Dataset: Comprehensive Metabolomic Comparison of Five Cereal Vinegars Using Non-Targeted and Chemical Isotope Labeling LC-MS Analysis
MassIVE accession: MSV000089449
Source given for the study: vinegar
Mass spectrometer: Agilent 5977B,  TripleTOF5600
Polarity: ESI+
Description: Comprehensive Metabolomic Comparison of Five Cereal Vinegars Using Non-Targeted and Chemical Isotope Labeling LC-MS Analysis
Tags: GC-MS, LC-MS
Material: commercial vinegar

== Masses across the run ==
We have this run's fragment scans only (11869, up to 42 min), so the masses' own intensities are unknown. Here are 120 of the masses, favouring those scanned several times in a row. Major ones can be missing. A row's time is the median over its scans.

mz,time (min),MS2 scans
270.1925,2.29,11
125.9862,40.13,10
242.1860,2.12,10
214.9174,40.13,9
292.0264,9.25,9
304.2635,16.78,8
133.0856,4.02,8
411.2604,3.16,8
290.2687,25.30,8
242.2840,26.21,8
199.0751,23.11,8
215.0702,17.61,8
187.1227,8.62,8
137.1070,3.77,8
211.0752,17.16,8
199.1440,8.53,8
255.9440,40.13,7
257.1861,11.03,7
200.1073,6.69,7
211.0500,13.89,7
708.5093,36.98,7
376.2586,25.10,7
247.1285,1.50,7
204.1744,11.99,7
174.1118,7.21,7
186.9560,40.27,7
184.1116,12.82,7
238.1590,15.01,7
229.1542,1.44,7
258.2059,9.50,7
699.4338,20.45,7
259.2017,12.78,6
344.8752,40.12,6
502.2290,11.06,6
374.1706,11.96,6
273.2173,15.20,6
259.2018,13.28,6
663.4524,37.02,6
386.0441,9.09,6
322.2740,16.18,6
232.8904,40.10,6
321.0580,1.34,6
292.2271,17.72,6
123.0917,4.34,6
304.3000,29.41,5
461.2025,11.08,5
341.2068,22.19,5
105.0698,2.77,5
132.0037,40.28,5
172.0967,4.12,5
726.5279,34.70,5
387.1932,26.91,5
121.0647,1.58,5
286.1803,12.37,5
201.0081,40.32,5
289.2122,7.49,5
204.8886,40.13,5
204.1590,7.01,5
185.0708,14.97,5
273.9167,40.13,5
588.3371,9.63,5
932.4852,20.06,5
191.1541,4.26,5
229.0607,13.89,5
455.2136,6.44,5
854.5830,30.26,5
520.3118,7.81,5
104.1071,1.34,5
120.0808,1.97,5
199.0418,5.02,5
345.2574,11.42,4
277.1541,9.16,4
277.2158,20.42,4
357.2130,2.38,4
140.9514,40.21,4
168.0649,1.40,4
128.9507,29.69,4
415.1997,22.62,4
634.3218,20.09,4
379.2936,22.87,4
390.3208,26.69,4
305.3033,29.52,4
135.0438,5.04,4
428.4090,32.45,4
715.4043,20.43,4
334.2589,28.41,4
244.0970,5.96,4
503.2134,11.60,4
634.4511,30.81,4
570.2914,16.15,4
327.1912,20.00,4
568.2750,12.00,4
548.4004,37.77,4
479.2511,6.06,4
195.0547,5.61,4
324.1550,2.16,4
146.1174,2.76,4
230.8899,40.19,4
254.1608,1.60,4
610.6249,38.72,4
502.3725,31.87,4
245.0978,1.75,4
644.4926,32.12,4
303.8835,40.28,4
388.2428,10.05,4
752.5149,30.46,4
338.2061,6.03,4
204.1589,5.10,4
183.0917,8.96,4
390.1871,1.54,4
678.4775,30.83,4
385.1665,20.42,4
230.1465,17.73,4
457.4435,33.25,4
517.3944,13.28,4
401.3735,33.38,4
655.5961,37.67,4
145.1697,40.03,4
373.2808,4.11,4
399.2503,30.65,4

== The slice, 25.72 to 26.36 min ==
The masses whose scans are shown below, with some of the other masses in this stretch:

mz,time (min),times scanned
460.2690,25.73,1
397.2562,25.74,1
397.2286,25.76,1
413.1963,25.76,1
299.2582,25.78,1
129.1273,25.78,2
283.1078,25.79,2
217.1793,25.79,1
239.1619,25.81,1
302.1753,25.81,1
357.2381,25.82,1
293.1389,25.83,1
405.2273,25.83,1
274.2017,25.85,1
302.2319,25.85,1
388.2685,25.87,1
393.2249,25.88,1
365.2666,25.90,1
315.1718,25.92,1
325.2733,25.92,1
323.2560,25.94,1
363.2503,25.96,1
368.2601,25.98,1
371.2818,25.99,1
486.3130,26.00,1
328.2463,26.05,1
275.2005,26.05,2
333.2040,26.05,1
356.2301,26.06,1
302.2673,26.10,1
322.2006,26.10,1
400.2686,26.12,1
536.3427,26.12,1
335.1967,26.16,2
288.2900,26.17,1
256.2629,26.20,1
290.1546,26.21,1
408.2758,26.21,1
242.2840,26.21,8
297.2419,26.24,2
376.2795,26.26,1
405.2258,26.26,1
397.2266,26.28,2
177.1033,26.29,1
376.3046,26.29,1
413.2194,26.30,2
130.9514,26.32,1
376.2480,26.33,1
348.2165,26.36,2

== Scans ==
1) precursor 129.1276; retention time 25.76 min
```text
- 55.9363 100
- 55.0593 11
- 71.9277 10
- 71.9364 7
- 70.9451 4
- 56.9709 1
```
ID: Ion C8H17O+, likely [M+H]+ of C8H16O; structure open. Some main peaks are unassigned, so the spectrum may be mixed.

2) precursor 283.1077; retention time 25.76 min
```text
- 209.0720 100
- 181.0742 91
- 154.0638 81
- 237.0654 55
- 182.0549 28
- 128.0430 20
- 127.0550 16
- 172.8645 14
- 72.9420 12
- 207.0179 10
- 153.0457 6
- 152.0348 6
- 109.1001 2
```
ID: Ion C16H15N2O3+, likely [M+H]+ of C16H14N2O3; structure open. (p = 0.82).
Peak assignments: m/z 127.0550 C10H7+ (C6H8N2O3 lost); m/z 152.0348 C7H6NO3+ (C9H9N lost); m/z 209.0720 C13H9N2O+ (C3H6O2 lost); m/z 237.0654 C14H9N2O2+ (C2H6O lost)

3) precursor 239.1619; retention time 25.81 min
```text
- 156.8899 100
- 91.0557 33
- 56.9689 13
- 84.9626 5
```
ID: Ion formula probably C12H24NaO3+. This ion alone may not settle the call. Some main peaks are unassigned, so the spectrum may be mixed.

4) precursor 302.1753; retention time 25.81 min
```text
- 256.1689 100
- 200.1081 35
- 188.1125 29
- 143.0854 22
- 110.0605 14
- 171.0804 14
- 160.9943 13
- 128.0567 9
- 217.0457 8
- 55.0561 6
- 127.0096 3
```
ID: Ion C18H24NO3+, likely [M+H]+ of C18H23NO3; structure open. (p = 0.91). Class: Carboxylic acids and derivatives.
Peak assignments: m/z 110.0605 C6H8NO+ (C12H16O2 lost); m/z 143.0854 C11H11+ (C7H13NO3 lost); m/z 171.0804 C12H11O+ (C6H13NO2 lost); m/z 200.1081 C13H14NO+ (C5H10O2 lost); m/z 256.1689 C17H22NO+ (CH2O2 lost)

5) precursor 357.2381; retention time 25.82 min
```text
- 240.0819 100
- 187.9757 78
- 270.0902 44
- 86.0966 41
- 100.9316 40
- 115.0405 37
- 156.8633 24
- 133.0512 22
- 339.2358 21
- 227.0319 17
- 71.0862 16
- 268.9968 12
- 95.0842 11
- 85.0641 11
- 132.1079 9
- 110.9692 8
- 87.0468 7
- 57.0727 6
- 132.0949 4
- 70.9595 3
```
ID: Fragments with one fitting formula: 86.0966 C5H12N+, 71.0862 C5H11+.

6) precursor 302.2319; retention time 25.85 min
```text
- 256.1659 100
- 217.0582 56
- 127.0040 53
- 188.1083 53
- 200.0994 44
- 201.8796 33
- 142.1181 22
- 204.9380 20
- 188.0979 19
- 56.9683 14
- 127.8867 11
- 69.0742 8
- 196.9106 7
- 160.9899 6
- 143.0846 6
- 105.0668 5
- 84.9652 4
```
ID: Ion formula probably C16H32NO4+. Some main peaks are unassigned, so the spectrum may be mixed.

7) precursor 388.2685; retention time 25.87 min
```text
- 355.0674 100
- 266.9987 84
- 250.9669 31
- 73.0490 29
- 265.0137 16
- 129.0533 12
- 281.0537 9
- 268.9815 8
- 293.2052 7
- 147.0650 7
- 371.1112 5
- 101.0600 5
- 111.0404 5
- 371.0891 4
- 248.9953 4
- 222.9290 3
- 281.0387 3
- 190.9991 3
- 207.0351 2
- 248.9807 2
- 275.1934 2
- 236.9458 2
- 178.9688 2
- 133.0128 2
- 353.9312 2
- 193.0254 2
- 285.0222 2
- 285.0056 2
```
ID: Reads as siloxane background ion. (p = 0.95)

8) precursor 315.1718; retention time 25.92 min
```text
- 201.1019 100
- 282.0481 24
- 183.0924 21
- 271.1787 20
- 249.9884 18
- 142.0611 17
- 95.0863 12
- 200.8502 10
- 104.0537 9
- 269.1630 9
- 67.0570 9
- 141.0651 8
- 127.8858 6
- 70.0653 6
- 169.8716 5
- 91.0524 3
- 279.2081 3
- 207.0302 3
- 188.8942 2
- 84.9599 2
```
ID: Candidate ion formulas, none certain: C18H23N2O3+ 0.37. Fragments with one fitting formula: 95.0863 C7H11+, 70.0653 C4H8N+.

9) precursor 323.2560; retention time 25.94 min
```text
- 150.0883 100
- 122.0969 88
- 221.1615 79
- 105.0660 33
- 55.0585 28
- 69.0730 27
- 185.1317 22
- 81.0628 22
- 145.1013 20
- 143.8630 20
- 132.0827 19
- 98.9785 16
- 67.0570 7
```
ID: Fragments with one fitting formula: 122.0969 C8H12N+.

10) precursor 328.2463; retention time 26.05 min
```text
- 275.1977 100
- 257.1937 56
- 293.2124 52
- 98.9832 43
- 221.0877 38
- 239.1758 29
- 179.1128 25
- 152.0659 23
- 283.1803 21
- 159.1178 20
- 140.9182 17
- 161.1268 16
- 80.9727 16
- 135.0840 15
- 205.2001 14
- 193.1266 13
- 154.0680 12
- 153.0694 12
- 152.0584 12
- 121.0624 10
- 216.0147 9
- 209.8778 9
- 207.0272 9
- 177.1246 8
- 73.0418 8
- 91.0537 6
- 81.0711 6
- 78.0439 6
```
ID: Ion formula probably C18H34NO4+. Some main peaks are unassigned, so the spectrum may be mixed.

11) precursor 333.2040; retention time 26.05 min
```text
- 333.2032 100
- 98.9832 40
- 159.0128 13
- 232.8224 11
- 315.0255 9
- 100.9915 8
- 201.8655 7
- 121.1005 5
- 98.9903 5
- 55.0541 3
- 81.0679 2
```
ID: Ion formula probably C18H30NaO4+. This ion alone may not settle the call.

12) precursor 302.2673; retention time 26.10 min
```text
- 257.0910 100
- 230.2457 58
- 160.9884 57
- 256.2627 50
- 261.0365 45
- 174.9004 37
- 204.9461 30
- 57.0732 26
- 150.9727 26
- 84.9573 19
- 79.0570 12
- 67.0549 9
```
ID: Losses from the precursor: CH2O2 to 256.2627. Fragments with one fitting formula: 67.0549 C5H7+.

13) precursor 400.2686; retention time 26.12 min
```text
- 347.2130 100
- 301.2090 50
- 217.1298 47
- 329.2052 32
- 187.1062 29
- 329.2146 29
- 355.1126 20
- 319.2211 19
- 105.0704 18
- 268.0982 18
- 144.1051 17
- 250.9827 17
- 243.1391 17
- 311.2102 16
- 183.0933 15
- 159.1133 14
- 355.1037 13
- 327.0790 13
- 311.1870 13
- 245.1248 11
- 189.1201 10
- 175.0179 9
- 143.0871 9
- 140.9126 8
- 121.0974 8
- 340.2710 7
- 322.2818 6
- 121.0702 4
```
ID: Ion formula probably C21H38NO6+. Some main peaks are unassigned, so the spectrum may be mixed.

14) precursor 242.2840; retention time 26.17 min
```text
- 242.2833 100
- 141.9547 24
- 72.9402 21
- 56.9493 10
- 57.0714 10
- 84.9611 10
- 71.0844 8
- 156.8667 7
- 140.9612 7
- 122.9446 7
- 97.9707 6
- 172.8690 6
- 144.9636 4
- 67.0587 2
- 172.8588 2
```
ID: Ion formula probably C16H36N+.

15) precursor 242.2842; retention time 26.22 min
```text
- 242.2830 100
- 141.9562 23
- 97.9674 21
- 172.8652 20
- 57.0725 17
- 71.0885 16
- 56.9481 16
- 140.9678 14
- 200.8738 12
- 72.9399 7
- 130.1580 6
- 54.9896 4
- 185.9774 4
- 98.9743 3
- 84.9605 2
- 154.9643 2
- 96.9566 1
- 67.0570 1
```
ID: The ion is C16H36N+. This scan alone may not settle the call. Some main peaks are unassigned, so the spectrum may be mixed.

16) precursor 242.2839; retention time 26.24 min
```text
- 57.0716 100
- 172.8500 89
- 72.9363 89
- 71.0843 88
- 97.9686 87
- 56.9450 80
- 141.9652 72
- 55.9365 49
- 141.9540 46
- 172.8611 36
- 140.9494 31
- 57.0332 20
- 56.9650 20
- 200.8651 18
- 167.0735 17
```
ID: Fragments with one fitting formula: 71.0843 C5H11+.

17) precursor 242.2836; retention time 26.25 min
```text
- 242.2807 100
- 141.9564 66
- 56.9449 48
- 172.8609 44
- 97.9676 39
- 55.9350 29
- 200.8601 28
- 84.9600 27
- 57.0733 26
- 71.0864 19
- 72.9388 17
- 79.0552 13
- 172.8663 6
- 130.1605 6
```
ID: Fragments with one fitting formula: 71.0864 C5H11+.

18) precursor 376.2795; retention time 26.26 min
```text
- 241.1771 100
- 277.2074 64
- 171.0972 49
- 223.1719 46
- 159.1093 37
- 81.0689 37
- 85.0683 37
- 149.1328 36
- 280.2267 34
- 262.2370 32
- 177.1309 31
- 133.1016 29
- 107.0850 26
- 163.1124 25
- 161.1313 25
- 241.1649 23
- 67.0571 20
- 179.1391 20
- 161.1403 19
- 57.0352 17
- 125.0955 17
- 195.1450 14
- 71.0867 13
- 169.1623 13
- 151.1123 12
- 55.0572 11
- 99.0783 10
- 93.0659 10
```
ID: Fragments with one fitting formula: 161.1403 C6H17N4O+, 149.1328 C11H17+, 133.1016 C10H13+, 71.0867 C5H11+.

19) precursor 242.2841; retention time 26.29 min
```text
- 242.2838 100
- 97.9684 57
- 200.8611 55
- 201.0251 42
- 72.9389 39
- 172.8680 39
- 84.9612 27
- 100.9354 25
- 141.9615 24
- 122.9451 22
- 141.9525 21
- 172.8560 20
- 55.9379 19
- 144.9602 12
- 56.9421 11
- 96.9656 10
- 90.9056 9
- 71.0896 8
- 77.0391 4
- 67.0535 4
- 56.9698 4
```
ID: Ion formula probably C16H36N+. Some main peaks are unassigned, so the spectrum may be mixed.

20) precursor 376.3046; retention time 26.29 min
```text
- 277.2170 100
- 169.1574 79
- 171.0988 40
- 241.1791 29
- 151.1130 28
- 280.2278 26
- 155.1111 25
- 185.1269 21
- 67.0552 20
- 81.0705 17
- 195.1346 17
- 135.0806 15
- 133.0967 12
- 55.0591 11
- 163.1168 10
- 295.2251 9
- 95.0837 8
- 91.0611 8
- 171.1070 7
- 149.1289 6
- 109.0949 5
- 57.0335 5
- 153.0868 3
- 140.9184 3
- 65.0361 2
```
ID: Ion formula probably C20H42NO5+.

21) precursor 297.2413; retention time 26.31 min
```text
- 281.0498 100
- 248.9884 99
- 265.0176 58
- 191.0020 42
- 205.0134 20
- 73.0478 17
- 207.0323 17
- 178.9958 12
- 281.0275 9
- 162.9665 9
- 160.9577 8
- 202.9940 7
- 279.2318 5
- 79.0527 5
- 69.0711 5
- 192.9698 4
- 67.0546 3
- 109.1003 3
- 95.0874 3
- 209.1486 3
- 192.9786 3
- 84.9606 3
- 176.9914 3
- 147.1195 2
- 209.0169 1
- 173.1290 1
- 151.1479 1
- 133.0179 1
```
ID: Reads as siloxane background ion. (p = 0.95)

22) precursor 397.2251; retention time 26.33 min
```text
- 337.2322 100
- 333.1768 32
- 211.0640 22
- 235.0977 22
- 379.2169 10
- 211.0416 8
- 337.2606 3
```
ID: Candidate ion formulas, none certain: C19H33N4O3S+ 0.22. Losses from the precursor: H2O to 379.2169.

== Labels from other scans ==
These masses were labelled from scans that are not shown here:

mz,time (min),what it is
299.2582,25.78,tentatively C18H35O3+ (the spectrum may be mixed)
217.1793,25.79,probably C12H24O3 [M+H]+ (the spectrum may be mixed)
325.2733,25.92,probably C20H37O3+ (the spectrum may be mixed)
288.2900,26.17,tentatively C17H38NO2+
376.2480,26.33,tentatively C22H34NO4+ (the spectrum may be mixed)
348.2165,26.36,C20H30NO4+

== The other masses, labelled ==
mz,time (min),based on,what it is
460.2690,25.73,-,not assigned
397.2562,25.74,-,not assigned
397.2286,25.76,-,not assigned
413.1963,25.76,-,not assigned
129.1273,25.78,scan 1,probably C8H16O [M+H]+ (the spectrum may be mixed)
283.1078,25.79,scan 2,probably C16H14N2O3 [M+H]+
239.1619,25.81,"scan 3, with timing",probably [M+Na]+ of the molecule that gives 217.1793 (C12H24O3)
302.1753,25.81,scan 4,probably C18H23NO3 [M+H]+
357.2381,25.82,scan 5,not assigned
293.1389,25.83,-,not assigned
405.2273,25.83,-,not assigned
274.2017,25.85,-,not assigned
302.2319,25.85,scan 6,tentatively C16H32NO4+ (the spectrum may be mixed)
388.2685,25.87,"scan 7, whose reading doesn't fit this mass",not assigned
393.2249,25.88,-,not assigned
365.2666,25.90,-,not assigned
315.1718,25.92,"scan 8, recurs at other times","not assigned (perhaps background, or a peak's tail)"
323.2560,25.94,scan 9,not assigned
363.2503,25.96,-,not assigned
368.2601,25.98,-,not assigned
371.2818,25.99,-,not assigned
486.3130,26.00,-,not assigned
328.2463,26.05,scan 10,tentatively C18H34NO4+ (the spectrum may be mixed)
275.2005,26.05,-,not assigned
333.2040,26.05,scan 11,tentatively C18H30NaO4+
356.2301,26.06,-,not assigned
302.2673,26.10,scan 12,not assigned
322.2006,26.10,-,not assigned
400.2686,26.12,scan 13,tentatively C21H38NO6+ (the spectrum may be mixed)
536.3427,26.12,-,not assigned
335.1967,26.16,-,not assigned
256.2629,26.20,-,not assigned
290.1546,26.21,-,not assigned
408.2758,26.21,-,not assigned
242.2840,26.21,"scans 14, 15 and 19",tentatively C16H36N+
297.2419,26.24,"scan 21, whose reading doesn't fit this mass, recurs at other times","not assigned (perhaps background, or a peak's tail)"
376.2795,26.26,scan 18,not assigned
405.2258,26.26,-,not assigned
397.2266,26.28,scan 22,not assigned
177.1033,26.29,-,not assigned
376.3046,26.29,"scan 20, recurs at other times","tentatively C20H42NO5+ (perhaps background, or a peak's tail)"
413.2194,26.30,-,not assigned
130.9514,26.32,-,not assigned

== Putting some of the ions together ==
- At 25.79 min, 2 masses probably come from one molecule, C12H24O3: 217.1793 [M+H]+ and 239.1619 [M+Na]+.